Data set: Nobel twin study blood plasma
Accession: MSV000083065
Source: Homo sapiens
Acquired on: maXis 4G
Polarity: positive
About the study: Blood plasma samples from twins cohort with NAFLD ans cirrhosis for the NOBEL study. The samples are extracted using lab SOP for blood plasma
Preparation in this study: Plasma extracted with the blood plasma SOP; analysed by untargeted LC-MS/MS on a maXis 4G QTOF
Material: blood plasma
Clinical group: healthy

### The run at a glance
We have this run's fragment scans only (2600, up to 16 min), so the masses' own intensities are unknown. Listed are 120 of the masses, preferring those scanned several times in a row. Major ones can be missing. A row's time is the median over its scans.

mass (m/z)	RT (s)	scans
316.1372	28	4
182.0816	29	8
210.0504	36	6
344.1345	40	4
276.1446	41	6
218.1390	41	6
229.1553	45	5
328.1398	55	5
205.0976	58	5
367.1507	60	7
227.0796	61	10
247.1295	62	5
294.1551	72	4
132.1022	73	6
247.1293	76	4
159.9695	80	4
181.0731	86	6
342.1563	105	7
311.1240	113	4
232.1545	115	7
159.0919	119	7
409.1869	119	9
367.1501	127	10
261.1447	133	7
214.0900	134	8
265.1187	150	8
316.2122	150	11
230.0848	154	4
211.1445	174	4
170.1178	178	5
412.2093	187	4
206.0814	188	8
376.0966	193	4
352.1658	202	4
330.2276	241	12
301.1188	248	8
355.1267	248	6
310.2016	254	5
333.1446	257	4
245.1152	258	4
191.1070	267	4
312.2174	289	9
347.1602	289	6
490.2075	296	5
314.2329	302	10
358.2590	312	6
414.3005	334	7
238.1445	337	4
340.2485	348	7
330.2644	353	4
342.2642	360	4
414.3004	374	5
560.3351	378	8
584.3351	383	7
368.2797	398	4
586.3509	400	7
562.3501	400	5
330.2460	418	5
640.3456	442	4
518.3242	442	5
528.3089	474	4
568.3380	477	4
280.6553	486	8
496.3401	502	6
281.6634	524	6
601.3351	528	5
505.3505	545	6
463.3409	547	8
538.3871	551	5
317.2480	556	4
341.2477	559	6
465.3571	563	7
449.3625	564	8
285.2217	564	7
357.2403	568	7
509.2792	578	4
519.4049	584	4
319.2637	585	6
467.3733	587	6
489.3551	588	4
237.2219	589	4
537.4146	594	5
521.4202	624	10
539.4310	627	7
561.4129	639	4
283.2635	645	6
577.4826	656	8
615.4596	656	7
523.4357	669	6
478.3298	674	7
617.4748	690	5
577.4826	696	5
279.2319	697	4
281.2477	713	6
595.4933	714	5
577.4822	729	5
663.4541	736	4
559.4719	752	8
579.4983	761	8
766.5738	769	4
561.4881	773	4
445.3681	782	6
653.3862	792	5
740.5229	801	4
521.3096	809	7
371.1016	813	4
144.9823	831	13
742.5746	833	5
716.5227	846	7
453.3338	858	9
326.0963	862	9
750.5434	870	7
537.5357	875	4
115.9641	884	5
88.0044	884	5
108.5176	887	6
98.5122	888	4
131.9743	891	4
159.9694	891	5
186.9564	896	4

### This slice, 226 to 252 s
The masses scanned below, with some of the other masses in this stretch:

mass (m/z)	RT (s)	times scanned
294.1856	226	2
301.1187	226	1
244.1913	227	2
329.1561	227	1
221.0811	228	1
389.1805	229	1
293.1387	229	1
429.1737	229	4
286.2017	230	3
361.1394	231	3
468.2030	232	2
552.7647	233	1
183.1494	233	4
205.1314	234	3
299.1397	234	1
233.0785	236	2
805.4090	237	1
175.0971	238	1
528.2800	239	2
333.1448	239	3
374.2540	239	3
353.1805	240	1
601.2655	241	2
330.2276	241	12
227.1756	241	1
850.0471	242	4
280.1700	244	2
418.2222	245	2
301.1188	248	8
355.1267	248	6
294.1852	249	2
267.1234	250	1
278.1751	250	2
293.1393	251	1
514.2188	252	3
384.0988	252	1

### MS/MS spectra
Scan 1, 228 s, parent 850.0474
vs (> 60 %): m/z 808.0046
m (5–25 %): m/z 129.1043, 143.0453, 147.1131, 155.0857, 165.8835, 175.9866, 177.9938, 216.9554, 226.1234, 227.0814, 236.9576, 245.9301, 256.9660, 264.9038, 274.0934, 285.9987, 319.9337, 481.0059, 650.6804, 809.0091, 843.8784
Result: Fragments with one fitting formula: 155.0857 C12H11+, 147.1131 C6H15N2O2+, 143.0453 C5H7N2O3+.

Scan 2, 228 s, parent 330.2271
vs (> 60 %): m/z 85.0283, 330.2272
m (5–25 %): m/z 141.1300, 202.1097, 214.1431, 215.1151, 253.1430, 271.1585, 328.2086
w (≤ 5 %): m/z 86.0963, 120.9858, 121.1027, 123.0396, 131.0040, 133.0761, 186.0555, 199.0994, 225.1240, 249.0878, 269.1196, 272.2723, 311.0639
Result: Ion formula probably C17H32NO5+. (p = 0.80). Class: Fatty Acyls.
Annotated peaks: 330.2272 = precursor | 253.1430 = C14H21O4+ | 214.1431 = C11H20NO3+ | 86.0963 = C5H12N+ | 85.0283 = C4H5O2+

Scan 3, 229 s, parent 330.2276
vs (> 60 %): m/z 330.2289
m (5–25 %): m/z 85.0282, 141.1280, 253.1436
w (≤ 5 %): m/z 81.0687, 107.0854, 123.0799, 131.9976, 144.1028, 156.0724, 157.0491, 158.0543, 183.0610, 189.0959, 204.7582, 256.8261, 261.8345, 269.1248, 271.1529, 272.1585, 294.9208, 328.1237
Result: Lipid: CAR 10:1;O (C17H31NO5, [M+H]+).
Annotated peaks: 330.2289 = precursor | 253.1436 = C14H21O4+ | 157.0491 = C7H9O4+ | 144.1028 = C7H14NO2+ | 141.1280 = C9H17O+ | 123.0799 = C8H11O+ | 107.0854 = C8H11+ | 85.0282 = C4H5O2+

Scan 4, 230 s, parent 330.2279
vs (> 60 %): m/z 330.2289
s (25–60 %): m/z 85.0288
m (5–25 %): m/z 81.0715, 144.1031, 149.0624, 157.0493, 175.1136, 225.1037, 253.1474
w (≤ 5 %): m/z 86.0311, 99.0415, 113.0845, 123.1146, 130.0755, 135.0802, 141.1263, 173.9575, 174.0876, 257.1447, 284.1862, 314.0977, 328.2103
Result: Lipid: CAR 10:1;O (C17H31NO5, [M+H]+).
Annotated peaks: 330.2289 = precursor | 284.1862 = C15H26NO4+ (loss of C2H6O) | 157.0493 = C7H9O4+ | 135.0802 = C9H11O+ | 85.0288 = C4H5O2+

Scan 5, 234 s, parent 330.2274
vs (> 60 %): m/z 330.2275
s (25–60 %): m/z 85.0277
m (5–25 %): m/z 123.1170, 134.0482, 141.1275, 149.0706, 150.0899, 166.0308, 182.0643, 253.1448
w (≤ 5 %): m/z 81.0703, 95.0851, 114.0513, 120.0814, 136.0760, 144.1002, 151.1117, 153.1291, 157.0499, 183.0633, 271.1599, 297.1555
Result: Ion formula probably C17H32NO5+. (p = 0.85). Class: Fatty Acyls.
Annotated peaks: 330.2275 = precursor | 253.1448 = C14H21O4+ | 157.0499 = C7H9O4+ | 151.1117 = C10H15O+ | 141.1275 = C9H17O+ | 136.0760 = C8H10NO+ | 123.1170 = C9H15+ | 120.0814 = C8H10N+ | 95.0851 = C7H11+ | 85.0277 = C4H5O2+ | 81.0703 = C6H9+

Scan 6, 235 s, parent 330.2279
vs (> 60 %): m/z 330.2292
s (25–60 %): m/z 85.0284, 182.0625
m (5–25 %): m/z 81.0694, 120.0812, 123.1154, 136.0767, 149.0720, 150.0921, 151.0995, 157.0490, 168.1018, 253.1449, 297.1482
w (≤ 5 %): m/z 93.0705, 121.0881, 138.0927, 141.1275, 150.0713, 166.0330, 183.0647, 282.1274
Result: Lipid: CAR 10:1;O (C17H31NO5, [M+H]+).
Annotated peaks: 330.2292 = precursor | 168.1018 = C9H14NO2+ | 157.0490 = C7H9O4+ | 151.0995 = C9H13NO+• | 150.0921 = C9H12NO+ | 141.1275 = C9H17O+ | 136.0767 = C8H10NO+ | 120.0812 = C8H10N+ | 93.0705 = C7H9+ | 85.0284 = C4H5O2+ | 81.0694 = C6H9+

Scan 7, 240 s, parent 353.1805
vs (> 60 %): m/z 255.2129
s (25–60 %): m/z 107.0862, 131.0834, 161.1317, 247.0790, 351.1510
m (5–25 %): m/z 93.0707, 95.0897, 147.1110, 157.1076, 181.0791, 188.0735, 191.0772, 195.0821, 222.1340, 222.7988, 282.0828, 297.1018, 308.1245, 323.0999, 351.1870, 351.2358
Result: Fragments with one fitting formula: 107.0862 C8H11+.

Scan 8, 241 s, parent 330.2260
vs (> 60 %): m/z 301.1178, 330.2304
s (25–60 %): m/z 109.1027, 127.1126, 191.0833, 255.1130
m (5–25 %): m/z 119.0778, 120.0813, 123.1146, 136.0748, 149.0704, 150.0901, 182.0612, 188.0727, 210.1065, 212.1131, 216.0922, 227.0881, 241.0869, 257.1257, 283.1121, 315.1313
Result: Fragments with one fitting formula: 120.0813 C8H10N+. Often a marker: 120.0813 (phenylalanine immonium); isomers are possible.

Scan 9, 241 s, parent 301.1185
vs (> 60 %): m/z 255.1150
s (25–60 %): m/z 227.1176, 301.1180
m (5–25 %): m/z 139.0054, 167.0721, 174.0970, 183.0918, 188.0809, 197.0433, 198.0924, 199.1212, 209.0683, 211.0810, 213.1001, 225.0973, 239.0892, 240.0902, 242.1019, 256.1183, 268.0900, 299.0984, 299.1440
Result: Ion formula probably C16H17N2O4+.

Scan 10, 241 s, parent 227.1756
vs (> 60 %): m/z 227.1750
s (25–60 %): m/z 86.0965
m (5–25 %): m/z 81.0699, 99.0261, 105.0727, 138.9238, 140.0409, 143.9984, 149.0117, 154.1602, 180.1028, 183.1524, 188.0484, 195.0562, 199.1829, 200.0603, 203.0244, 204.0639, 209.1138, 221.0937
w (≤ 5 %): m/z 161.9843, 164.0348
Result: Ion formula probably C12H23N2O2+.

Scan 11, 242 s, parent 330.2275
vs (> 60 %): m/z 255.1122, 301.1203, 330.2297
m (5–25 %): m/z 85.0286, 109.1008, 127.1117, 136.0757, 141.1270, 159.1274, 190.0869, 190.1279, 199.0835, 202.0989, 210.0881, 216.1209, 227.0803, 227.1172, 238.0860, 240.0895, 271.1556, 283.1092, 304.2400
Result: Ion formula probably C17H32NO5+. Much of the strong signal is not assigned to this ion.

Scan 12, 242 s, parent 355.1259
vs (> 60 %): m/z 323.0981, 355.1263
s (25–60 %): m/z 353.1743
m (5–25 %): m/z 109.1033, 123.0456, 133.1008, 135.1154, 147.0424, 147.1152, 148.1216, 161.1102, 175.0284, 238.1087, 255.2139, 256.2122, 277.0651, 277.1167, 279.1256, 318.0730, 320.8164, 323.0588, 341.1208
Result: Ion formula probably C17H20N2NaO5+. This scan alone may not settle the call.

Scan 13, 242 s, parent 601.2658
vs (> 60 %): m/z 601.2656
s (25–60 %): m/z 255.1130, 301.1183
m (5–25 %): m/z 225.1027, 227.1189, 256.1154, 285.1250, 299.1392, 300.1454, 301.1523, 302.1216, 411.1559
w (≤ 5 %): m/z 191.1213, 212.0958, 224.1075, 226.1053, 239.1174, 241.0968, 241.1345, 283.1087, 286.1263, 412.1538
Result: Ion C33H37N4O7+, likely [M+H]+ of C33H36N4O7; structure open. (p = 0.95). Class: Tetrapyrroles and derivatives.
Annotated peaks: 601.2656 = precursor | 412.1538 = C26H22NO4+ | 411.1559 = C22H23N2O6+ | 301.1523 = C14H23NO6+• | 301.1183 = C16H17N2O4+ | 300.1454 = C14H22NO6+ | 299.1392 = C17H19N2O3+ | 283.1087 = C16H15N2O3+ | 255.1130 = C15H15N2O2+ | 241.1345 = C15H17N2O+ | 241.0968 = C14H13N2O2+ | 239.1174 = C15H15N2O+ | 227.1189 = C14H15N2O+ | 225.1027 = C14H13N2O+ | 224.1075 = C15H14NO+

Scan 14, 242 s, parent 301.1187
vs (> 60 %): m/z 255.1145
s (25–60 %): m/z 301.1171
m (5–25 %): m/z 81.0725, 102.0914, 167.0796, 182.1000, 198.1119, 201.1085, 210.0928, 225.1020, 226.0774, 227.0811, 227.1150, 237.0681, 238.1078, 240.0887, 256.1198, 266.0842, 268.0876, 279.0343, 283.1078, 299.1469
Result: Ion formula probably C16H17N2O4+.

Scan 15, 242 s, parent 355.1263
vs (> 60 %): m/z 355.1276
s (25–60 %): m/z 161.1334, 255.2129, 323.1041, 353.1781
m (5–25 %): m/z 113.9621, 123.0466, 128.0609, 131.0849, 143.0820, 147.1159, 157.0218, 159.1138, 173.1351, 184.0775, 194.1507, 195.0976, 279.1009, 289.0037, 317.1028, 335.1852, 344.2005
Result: Ion formula probably C17H20N2NaO5+. This scan alone may not settle the call.

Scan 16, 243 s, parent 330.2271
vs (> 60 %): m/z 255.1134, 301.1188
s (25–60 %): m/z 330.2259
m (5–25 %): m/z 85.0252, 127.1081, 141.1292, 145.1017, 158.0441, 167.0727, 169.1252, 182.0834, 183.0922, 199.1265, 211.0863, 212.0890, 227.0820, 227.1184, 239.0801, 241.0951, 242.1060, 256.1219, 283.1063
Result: Ion formula probably C17H32NO5+. This scan alone may not settle the call. Much of the strong signal is not assigned to this ion.

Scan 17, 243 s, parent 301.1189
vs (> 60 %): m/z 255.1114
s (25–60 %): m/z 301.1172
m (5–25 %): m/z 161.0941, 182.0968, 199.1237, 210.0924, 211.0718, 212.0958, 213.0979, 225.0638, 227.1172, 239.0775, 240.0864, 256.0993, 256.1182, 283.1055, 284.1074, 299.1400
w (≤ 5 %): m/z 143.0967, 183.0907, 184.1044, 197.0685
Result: Ion formula probably C16H17N2O4+.

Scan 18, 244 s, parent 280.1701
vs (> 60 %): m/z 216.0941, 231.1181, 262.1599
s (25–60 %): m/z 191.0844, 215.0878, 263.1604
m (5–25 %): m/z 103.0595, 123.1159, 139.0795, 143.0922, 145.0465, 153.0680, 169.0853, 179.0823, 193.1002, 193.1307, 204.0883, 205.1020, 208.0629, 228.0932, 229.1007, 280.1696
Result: Likely E-10-Hydroxynortriptyline, CNCCC=C1c2ccccc2CC(O)c2ccccc21 (C19H21NO, [M+H]+). (p = 0.79). Class: Dibenzocycloheptenes.
Ranked candidates for C19H21NO [M+H]+: E-10-Hydroxynortriptyline, CNCCC=C1c2ccccc2CC(O)c2ccccc21 0.79 | not listed 0.21
Annotated peaks: 280.1696 = precursor | 262.1599 = C19H20N+ (loss of H2O) | 231.1181 = C18H15+ | 216.0941 = C17H12+• | 205.1020 = C16H13+ (loss of C3H9NO)

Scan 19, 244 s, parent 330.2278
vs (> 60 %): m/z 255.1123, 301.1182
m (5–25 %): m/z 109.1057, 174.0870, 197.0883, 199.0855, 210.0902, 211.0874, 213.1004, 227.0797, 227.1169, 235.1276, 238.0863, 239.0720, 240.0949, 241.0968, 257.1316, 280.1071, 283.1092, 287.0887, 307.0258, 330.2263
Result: Ion formula probably C17H32NO5+. This scan alone may not settle the call. Much of the strong signal is not assigned to this ion.

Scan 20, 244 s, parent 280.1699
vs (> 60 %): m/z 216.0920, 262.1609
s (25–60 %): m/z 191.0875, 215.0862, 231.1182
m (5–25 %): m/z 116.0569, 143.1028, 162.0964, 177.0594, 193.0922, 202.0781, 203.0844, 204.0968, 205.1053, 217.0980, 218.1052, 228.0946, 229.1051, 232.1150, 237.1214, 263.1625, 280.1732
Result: Ion formula probably C19H22NO+. This ion alone may not settle the call.

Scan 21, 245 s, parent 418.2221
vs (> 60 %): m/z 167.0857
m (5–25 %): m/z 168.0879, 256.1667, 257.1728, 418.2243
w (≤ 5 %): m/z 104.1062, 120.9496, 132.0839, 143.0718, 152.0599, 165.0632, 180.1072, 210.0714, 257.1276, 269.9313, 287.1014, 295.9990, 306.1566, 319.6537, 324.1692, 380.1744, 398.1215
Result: Ion formula probably C23H32NO6+. This scan alone may not settle the call. (p = 0.89).
Annotated peaks: 418.2243 = precursor | 167.0857 = C13H11+

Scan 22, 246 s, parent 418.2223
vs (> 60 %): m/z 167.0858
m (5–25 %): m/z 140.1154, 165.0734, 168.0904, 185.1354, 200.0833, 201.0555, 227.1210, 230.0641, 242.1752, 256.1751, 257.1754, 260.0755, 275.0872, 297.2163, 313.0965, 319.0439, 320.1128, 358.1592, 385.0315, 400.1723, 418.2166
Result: Ion formula probably C23H32NO6+. (p = 0.52).
Annotated peaks: 320.1128 = C16H18NO6+ (loss of C7H14) | 257.1754 = C14H25O4+ | 242.1752 = C13H24NO3+ | 201.0555 = C12H9O3+ | 167.0858 = C13H11+

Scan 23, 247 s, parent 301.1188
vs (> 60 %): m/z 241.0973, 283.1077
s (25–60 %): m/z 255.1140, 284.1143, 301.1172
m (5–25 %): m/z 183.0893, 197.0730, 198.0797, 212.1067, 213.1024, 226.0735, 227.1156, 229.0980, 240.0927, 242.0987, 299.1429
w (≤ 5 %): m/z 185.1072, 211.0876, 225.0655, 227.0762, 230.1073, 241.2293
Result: Ion C16H17N2O4+, likely [M+H]+ of C16H16N2O4; structure open. (p = 0.87).
Annotated peaks: 301.1172 = precursor | 283.1077 = C16H15N2O3+ (loss of H2O) | 255.1140 = C15H15N2O2+ (loss of CH2O2) | 241.0973 = C14H13N2O2+ (loss of C2H4O2) | 229.0980 = C13H13N2O2+ (loss of C3H4O2) | 226.0735 = C13H10N2O2+• | 225.0655 = C13H9N2O2+ (loss of C3H8O2) | 213.1024 = C13H13N2O+ (loss of C3H4O3) | 212.1067 = C14H14NO+ (loss of C2H3NO3) | 211.0876 = C13H11N2O+ (loss of C3H6O3) | 185.1072 = C12H13N2+

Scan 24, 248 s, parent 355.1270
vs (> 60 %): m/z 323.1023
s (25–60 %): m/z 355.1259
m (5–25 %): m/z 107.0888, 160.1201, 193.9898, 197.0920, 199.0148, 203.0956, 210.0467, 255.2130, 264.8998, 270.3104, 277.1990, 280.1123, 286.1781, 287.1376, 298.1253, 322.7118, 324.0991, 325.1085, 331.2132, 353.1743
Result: Ion formula probably C17H20N2NaO5+. This scan alone may not settle the call.

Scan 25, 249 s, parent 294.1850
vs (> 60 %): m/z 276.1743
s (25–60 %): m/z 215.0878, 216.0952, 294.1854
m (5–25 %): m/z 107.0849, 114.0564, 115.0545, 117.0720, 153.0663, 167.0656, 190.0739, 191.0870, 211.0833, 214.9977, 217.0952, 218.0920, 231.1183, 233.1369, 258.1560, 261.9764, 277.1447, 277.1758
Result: Ion C20H24NO+, likely [M+H]+ of C20H23NO; structure open.

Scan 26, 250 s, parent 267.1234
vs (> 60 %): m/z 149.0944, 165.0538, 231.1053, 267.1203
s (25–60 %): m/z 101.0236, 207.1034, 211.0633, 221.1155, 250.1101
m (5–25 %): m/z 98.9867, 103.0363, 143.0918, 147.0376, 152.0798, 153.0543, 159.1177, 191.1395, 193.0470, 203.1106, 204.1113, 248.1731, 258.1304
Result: Mass differences fit C2H4O2 to 207.1034. Fragments with one fitting formula: 101.0236 C4H5O3+.

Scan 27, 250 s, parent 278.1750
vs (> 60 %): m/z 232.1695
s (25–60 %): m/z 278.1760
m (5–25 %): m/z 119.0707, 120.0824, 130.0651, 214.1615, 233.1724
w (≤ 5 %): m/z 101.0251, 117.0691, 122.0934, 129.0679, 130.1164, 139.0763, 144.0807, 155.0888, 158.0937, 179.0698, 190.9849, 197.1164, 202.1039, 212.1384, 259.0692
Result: Ion C16H24NO3+, likely [M+H]+ of C16H23NO3; structure open. This scan alone may not settle the call. (p = 0.73).
Annotated peaks: 278.1760 = precursor | 232.1695 = C15H22NO+ (loss of CH2O2) | 130.0651 = C9H8N+ | 119.0707 = C5H11O3+ | 117.0691 = C9H9+

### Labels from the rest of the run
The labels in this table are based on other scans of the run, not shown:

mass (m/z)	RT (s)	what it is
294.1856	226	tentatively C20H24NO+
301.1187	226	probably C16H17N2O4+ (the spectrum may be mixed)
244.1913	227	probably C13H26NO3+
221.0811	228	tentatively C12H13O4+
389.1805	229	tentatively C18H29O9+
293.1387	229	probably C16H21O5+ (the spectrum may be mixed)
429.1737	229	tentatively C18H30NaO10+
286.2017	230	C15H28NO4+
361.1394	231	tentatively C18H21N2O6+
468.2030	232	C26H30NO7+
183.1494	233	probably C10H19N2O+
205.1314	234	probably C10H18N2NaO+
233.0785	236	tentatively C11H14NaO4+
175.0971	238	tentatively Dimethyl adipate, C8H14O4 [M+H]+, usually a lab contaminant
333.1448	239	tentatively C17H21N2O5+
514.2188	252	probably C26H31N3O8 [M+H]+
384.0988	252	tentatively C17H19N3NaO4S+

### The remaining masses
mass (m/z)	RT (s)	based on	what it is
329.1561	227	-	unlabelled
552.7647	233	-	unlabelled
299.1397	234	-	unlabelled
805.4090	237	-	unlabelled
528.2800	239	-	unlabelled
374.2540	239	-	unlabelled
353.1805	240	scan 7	unlabelled
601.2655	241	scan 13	probably C33H36N4O7 [M+H]+
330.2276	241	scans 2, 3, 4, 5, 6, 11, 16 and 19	CAR 10:1;O, C17H31NO5 [M+H]+
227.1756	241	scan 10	tentatively C12H23N2O2+
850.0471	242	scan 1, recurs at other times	unlabelled (perhaps background, or a peak's tail)
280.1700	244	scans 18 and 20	likely E-10-Hydroxynortriptyline, C19H21NO [M+H]+
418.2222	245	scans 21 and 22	tentatively C23H32NO6+
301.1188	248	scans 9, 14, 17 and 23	probably C16H16N2O4 [M+H]+
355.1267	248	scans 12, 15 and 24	tentatively C17H20N2NaO5+
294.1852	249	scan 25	probably C20H23NO [M+H]+
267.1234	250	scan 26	unlabelled
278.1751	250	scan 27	probably C16H23NO3 [M+H]+
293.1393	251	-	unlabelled